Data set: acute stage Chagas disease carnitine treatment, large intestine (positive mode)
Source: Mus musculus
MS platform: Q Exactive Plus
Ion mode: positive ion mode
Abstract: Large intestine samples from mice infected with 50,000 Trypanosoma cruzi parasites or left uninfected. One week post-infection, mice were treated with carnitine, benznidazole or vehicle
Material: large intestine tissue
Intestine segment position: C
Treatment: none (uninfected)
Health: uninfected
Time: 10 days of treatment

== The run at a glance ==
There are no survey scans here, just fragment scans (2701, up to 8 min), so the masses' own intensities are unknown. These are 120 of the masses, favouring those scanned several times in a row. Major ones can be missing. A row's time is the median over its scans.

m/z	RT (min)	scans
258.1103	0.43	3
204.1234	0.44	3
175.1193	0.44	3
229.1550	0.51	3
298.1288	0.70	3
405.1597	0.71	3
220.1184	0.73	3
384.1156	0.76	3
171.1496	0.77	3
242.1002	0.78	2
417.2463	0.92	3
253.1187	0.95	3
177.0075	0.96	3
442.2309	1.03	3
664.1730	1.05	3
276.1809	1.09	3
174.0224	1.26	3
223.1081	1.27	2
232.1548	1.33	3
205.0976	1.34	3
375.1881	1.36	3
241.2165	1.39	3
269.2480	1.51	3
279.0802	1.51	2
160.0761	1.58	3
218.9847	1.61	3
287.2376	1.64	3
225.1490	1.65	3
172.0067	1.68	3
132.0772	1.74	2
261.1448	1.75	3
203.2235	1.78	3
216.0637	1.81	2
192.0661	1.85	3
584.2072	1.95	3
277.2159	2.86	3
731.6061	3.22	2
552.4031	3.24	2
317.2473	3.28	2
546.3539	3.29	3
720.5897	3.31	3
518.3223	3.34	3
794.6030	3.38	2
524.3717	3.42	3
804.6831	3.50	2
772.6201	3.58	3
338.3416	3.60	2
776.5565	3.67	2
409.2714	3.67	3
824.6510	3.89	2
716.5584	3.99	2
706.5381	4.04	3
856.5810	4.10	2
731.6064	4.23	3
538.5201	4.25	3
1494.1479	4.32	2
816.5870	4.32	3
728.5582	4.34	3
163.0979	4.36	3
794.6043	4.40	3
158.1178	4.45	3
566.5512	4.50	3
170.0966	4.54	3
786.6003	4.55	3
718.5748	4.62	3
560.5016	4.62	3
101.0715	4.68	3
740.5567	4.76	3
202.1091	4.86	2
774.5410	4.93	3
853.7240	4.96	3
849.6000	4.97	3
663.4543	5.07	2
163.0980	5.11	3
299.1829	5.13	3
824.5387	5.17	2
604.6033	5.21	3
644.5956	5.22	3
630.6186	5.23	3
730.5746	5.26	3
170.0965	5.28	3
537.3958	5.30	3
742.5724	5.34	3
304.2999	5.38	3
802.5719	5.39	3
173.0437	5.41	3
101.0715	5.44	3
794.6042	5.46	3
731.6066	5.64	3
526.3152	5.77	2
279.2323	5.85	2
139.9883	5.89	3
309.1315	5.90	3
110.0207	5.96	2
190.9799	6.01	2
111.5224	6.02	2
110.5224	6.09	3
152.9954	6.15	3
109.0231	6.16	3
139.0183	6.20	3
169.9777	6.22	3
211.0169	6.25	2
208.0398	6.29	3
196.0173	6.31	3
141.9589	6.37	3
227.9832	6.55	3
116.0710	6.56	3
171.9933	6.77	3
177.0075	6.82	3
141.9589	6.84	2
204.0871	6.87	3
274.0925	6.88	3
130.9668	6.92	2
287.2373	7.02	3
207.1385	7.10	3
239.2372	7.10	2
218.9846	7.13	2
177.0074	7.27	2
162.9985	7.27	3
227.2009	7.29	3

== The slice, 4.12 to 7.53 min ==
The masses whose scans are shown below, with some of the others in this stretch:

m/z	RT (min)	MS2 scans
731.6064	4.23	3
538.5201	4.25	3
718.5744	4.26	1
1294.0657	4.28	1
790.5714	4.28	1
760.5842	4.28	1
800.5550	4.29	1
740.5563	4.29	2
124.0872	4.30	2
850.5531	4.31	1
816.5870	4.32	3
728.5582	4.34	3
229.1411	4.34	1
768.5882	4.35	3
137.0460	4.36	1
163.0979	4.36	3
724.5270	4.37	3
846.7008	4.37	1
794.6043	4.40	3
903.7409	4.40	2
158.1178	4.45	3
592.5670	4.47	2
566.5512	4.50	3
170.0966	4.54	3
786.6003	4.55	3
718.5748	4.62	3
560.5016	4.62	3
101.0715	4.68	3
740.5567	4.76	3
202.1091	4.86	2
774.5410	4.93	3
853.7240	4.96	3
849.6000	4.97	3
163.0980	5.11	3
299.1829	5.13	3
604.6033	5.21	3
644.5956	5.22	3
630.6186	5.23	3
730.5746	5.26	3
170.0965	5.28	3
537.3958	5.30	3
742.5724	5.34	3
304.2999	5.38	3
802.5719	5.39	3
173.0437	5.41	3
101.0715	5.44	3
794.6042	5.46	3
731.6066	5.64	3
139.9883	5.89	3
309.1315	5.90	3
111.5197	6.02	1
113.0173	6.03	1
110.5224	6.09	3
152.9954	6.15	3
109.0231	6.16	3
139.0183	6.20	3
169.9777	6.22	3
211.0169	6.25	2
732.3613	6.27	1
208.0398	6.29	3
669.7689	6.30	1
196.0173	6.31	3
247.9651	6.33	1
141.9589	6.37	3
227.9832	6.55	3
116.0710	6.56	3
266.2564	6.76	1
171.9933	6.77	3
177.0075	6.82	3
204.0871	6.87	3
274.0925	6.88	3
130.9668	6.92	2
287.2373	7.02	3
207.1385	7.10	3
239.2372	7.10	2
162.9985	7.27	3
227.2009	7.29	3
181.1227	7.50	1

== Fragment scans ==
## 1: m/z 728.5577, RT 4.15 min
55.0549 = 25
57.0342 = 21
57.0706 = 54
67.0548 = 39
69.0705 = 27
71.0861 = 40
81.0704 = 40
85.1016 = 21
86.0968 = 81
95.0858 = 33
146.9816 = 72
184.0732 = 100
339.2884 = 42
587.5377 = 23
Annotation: Precursor loses C2H8NO4P to 587.5377. Tentative composition C41H79NO7P+. Confidence 0.84. Class: Glycerophospholipids. A better scan would help confirm this.

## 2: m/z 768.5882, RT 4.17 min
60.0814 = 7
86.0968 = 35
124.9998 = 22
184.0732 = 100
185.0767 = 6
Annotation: Peaks explained: 184.0732 C5H15NO4P+, 86.0968 C5H12N+. ether phosphatidylcholine; PC O-36:4; C44H82NO7P; [M+H]+. Sum composition; the individual chains are not resolved.

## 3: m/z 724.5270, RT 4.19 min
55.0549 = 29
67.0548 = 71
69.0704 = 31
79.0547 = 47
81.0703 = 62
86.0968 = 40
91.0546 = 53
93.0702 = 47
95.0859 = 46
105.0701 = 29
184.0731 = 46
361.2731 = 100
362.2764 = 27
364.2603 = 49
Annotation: Ion formula C41H75NO7P+; adduct and structure open. Confidence 1.00. Class: Glycerophospholipids.

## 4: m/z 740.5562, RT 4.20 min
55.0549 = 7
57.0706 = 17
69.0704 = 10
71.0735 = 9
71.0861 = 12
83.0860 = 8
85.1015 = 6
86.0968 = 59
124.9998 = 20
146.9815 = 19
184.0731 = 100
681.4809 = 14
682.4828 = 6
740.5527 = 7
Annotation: Fragments: 146.9815 C2H5NaO4P+, 86.0968 C5H12N+, 71.0861 C5H11+, 57.0706 C4H9+. Tentative composition C40H80NNaO7P+. Confidence 0.71. Class: Glycerophospholipids.

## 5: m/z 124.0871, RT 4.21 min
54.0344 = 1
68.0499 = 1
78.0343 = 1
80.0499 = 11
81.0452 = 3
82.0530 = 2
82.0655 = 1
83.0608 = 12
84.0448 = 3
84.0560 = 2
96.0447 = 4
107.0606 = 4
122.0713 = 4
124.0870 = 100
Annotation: Peaks explained: 107.0606 C6H7N2+, 83.0608 C4H7N2+, 81.0452 C4H5N2+, 80.0499 C5H6N+. Ion formula C6H10N3+; adduct and structure open. Confidence 1.00. Class: Diazines.

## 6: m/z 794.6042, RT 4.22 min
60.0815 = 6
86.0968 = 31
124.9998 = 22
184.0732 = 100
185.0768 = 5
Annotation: Fragment formulas: 184.0732 C5H15NO4P+, 124.9998 C2H6O4P+, 86.0968 C5H12N+. Level 3: PC O-38:5 | C46H84NO7P | [M+H]+. Only the total of carbons and double bonds is known.

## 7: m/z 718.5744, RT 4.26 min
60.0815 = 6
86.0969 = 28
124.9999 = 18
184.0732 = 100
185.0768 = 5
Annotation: [M+H]+ of PC O-32:1, C40H80NO7P (rule-based lipid annotation). Sum composition; the individual chains are not resolved.

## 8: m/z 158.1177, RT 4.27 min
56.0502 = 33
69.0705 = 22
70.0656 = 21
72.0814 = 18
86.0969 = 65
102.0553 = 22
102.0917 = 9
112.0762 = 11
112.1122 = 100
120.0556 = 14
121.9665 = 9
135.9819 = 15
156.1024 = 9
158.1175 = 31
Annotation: Precursor loses CH2O2 to 112.1122, C2H6O to 112.0762, C4H8 to 102.0553. Fragments: 112.1122 C7H14N+, 86.0969 C5H12N+, 56.0502 C3H6N+. C8H16NO2+; most likely C8H15NO2 as [M+H]+. No structure assigned. Confidence 0.85.
Structure candidates for C8H15NO2 [M+H]+, most likely first: 0.12 2-(ethenylamino)-4-methylpentanoic acid, C=CNC(CC(C)C)C(=O)O; 0.04 2-methyl-4-(2-methylpropyl)-1,3-oxazolidin-5-one, CC(C)CC1NC(C)OC1=O; 0.84 not listed

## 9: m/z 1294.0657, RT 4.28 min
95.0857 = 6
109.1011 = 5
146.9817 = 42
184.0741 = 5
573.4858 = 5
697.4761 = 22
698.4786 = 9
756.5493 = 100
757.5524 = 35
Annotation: By mass alone: 109.1011 C8H13+, 95.0857 C7H11+. No confident formula. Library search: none.

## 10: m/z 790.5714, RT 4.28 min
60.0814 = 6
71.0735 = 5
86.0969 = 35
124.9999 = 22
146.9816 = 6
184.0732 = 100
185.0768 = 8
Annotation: Tentative composition C44H82NNaO7P+. Confidence 0.86. Class: Glycerophospholipids. Another ion of the same compound would help confirm this.

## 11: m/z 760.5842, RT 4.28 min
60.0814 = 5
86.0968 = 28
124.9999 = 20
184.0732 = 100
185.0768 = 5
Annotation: PC 34:1, C42H82NO8P, [M+H]+; phosphatidylcholine by its class-specific fragments. Only the total of carbons and double bonds is known.

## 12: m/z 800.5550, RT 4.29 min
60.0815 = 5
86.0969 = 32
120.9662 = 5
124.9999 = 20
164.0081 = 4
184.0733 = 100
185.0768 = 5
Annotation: Tentative composition C45H80NNaO7P+. Confidence 0.86. Class: Glycerophospholipids. Another ion of the same compound would help confirm this.

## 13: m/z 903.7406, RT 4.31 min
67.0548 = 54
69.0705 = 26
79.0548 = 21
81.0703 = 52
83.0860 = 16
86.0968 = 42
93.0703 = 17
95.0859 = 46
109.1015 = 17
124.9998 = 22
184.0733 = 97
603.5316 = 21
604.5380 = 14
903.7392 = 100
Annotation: By mass alone: 95.0859 C7H11+, 86.0968 C5H12N+, 81.0703 C6H9+, 69.0705 C5H9+, 67.0548 C5H7+. No confident formula. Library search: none.

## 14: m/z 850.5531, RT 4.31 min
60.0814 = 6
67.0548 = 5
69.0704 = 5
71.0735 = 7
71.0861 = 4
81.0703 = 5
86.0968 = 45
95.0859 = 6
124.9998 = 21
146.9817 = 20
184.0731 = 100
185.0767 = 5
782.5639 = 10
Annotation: By mass alone: 95.0859 C7H11+, 86.0968 C5H12N+, 81.0703 C6H9+, 67.0548 C5H7+, 60.0814 C3H10N+. No confident formula. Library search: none.

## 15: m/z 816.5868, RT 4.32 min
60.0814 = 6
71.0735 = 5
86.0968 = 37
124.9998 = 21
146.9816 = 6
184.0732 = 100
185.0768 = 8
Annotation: Comes out with scan 6, and together they fit one molecule, C46H84NO7P, as [M+H]+ there and [M+Na]+ here. That would make the ion C46H84NNaO7P+.

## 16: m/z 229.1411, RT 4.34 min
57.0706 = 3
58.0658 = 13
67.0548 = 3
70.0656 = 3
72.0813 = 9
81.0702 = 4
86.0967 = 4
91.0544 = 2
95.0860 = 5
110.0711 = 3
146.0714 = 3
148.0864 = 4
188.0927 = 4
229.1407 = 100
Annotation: By mass alone: 86.0967 C5H12N+, 72.0813 C4H10N+, 70.0656 C4H8N+, 58.0658 C3H8N+, 57.0706 C4H9+. Possible markers: 86.0967 (leucine or isoleucine immonium), 70.0656 (proline immonium). Formula candidates: C8H17N6O2+, score 0.16. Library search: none.

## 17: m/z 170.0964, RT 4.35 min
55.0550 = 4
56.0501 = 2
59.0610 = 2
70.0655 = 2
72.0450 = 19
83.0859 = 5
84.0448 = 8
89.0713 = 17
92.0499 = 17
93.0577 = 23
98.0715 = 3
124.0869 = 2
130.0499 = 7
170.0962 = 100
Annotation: Precursor loses C6H6 to 92.0499. Fragment formulas: 92.0499 C6H6N+, 70.0655 C4H8N+, 56.0501 C3H6N+, 55.0550 C4H7+. Ion formula C12H12N+; adduct and structure open.

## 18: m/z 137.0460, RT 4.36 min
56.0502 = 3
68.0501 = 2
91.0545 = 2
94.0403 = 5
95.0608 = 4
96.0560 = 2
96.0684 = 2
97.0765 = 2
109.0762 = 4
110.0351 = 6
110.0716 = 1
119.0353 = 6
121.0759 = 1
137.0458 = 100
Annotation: Precursor loses H2O to 119.0353, HCN to 110.0351, HNCO to 94.0403. C5H5N4O+; most likely C5H4N4O as [M+H]+. No structure assigned.

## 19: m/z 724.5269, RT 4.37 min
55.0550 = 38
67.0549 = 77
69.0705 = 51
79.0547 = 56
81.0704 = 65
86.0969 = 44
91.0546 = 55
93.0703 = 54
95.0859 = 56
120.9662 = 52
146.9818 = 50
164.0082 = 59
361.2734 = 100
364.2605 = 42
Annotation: Ion formula C41H75NO7P+; adduct and structure open. Confidence 0.94. Class: Glycerophospholipids. A better scan would help confirm this.

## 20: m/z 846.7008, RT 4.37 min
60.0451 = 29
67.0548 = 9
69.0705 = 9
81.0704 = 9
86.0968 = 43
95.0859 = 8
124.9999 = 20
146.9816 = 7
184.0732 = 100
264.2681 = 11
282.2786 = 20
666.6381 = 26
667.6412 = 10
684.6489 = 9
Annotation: Precursor loses C6H12O6 to 666.6381. By mass alone: 86.0968 C5H12N+, 81.0704 C6H9+, 69.0705 C5H9+, 67.0548 C5H7+, 60.0451 C2H6NO+. No confident formula. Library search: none.

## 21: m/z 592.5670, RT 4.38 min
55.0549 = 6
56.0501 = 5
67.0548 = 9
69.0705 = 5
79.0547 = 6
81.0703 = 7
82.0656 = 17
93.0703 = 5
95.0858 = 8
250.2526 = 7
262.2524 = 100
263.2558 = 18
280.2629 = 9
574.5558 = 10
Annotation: A weak lead: Cer 38:2;O2, C38H73NO3, [M+H]+. Confidence 0.61.

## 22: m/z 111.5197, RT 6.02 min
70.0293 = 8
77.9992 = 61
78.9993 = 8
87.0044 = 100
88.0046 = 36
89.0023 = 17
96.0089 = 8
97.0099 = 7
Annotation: No confident formula. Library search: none.

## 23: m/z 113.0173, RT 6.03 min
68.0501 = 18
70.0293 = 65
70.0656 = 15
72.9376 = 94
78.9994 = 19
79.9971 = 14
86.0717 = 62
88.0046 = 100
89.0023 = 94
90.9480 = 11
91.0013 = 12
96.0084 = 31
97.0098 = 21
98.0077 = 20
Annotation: No confident formula. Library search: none.

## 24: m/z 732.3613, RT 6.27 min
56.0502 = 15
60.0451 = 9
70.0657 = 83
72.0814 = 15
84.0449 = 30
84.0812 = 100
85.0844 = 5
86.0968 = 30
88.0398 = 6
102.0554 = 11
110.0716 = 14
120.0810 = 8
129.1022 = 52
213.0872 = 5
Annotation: By mass alone: 86.0968 C5H12N+, 84.0812 C5H10N+, 84.0449 C4H6NO+, 70.0657 C4H8N+, 56.0502 C3H6N+. Possible markers: 84.0812 (lysine or pipecolate immonium), 84.0449 (glutamate or glutamine fragment), 70.0657 (proline immonium). No confident formula. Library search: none.

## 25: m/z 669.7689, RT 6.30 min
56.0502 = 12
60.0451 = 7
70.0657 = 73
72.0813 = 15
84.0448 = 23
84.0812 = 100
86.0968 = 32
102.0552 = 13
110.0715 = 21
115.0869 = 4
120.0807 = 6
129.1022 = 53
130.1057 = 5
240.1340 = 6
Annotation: By mass alone: 110.0715 C5H8N3+, 86.0968 C5H12N+, 84.0812 C5H10N+, 84.0448 C4H6NO+, 70.0657 C4H8N+. Possible markers: 110.0715 (histidine immonium), 86.0968 (leucine or isoleucine immonium), 84.0812 (lysine or pipecolate immonium). No confident formula. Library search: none.

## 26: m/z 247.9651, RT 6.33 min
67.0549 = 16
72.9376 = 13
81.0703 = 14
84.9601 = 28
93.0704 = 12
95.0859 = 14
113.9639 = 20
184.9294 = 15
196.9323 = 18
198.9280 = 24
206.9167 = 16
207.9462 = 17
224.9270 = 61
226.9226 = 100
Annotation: Likely inorganic or metal-containing ion. Confidence 0.65.

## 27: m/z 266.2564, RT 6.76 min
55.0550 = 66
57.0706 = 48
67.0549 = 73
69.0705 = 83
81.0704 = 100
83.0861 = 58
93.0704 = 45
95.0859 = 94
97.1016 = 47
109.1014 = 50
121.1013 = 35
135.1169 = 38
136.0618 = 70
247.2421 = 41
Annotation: Tentative composition C18H33O+. The selected precursor is its M+1 isotope peak. Confidence 0.79.

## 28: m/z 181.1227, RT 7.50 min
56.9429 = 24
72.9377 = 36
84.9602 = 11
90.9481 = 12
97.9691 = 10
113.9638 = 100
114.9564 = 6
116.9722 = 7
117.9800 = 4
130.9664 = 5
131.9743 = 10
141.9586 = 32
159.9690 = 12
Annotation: Tentative composition C11H17O2+. This spectrum alone may not be enough to confirm it. Much of the strong signal is not assigned to this ion.

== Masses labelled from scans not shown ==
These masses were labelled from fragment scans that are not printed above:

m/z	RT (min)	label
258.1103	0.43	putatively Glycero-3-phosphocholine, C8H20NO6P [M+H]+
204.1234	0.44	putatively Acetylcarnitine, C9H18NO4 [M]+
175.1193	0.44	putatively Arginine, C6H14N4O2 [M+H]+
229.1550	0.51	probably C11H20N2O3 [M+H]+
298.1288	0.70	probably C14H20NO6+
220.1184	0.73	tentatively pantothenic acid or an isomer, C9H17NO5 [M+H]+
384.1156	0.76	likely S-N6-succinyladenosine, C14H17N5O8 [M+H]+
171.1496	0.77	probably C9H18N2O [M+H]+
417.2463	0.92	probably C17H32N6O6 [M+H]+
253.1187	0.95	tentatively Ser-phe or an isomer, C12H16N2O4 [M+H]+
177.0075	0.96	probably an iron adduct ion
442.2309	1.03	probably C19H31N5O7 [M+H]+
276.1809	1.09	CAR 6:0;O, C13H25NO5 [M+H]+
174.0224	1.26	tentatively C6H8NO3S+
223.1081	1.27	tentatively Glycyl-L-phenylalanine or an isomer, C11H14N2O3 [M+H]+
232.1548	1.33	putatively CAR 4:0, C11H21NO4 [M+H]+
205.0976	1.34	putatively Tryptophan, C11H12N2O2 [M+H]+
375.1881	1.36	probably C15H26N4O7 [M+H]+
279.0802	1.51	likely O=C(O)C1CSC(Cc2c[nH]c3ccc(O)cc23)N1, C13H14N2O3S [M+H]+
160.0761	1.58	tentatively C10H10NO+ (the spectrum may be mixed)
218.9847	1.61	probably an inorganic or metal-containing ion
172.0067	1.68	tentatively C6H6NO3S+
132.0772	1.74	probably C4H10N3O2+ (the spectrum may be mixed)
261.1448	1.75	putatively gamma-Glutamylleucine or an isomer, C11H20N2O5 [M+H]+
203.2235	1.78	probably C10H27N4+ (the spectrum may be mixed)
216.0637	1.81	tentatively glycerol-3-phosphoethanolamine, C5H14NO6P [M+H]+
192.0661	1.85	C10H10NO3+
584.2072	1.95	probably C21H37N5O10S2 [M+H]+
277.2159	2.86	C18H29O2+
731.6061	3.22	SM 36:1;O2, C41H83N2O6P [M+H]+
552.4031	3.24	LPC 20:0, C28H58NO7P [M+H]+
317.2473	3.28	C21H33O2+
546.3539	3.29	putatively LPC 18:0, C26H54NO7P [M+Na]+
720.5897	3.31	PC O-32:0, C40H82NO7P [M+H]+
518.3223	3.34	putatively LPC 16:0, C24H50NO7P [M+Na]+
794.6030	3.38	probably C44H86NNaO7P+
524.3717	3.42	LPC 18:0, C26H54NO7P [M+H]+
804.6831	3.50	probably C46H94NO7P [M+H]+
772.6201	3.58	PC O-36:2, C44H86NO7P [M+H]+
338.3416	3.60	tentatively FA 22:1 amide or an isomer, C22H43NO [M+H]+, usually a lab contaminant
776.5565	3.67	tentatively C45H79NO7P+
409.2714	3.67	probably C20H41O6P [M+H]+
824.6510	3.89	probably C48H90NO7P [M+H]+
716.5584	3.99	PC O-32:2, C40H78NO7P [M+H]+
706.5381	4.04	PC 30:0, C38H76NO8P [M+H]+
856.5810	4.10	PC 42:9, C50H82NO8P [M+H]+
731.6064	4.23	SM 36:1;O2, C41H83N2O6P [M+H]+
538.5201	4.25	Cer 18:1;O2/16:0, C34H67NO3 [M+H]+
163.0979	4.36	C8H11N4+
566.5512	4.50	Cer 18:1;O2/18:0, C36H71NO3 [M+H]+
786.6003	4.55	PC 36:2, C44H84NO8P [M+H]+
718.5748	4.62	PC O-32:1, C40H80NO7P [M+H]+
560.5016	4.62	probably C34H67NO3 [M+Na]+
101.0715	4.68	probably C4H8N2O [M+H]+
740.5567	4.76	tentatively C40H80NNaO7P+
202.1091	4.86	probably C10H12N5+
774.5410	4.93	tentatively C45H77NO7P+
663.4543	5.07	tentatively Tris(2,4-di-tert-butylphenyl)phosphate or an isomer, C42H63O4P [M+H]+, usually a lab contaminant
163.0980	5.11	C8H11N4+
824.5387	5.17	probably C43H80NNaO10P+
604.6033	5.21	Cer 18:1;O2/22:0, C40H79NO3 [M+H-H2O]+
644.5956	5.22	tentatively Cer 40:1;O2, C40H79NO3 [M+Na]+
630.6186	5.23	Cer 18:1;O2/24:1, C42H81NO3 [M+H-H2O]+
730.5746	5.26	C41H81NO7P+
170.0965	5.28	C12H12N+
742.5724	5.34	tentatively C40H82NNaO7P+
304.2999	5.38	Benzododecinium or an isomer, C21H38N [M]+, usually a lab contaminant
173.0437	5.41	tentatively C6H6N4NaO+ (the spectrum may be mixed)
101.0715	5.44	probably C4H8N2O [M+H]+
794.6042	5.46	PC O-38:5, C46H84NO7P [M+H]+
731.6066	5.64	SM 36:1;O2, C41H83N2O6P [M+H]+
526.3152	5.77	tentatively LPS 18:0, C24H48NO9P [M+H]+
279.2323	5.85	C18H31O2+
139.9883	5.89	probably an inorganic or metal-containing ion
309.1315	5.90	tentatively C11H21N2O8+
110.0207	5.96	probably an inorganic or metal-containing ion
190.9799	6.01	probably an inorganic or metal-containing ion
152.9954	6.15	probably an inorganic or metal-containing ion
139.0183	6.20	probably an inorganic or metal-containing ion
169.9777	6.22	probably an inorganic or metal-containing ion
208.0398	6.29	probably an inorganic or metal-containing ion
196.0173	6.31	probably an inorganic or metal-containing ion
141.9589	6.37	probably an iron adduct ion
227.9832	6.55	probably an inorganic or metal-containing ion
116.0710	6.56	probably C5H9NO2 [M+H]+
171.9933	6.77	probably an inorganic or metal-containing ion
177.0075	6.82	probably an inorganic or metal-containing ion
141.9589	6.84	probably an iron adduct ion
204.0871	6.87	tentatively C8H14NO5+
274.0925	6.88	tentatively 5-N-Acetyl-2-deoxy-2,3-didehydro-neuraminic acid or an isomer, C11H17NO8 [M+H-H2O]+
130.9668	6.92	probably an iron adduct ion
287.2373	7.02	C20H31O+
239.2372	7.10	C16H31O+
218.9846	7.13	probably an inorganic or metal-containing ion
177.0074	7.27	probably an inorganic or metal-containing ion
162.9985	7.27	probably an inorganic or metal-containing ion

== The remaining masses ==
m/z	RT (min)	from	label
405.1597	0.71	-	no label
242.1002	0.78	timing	probably [M+Na]+ of the molecule that gives 220.1184 (tentatively pantothenic acid or an isomer)
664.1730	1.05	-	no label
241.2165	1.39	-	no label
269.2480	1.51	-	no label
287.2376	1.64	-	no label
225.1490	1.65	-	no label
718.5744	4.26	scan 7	PC O-32:1, C40H80NO7P [M+H]+
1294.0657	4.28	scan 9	no label
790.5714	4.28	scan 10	tentatively C44H82NNaO7P+
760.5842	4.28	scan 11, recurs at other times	PC 34:1, C42H82NO8P [M+H]+ (perhaps background, or a peak's tail)
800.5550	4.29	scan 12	tentatively C45H80NNaO7P+
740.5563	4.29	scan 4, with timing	probably [M+Na]+ of the molecule that gives 718.5744 (PC O-32:1)
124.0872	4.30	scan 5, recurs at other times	C6H10N3+ (perhaps background, or a peak's tail)
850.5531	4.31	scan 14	no label
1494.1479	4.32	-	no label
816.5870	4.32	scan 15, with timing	probably [M+Na]+ of the molecule that gives 794.6043 (PC O-38:5)
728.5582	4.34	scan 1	tentatively C41H79NO7P+
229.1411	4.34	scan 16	no label
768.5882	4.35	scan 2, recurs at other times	PC O-36:4, C44H82NO7P [M+H]+ (perhaps background, or a peak's tail)
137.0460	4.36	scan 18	probably C5H4N4O [M+H]+
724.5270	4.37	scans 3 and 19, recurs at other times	C41H75NO7P+ (perhaps background, or a peak's tail)
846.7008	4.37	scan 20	no label
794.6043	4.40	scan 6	PC O-38:5, C46H84NO7P [M+H]+
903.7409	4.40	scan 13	no label
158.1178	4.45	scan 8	probably C8H15NO2 [M+H]+
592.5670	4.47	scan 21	tentatively Cer 38:2;O2, C38H73NO3 [M+H]+
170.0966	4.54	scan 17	probably C12H12N+
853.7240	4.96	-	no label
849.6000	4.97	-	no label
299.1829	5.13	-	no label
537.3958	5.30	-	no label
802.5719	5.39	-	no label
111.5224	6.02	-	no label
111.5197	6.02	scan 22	no label
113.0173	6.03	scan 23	no label
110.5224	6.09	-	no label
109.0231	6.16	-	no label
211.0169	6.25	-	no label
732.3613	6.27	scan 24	no label
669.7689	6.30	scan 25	no label
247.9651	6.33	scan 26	probably an inorganic or metal-containing ion
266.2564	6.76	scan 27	perhaps an isotope peak of C18H33O+
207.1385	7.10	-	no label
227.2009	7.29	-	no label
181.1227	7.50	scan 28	tentatively C11H17O2+ (the spectrum may be mixed)

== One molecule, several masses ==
- At 0.73 min, 2 masses probably come from one molecule, tentatively pantothenic acid or an isomer (C9H17NO5): 220.1184 [M+H]+ and 242.1002 [M+Na]+.
- At 4.26 min, 2 masses probably come from one molecule, PC O-32:1 (C40H80NO7P): 718.5744 [M+H]+ and 740.5563 [M+Na]+.
- At 4.40 min, 2 masses probably come from one molecule, PC O-38:5 (C46H84NO7P): 794.6043 [M+H]+ and 816.5870 [M+Na]+.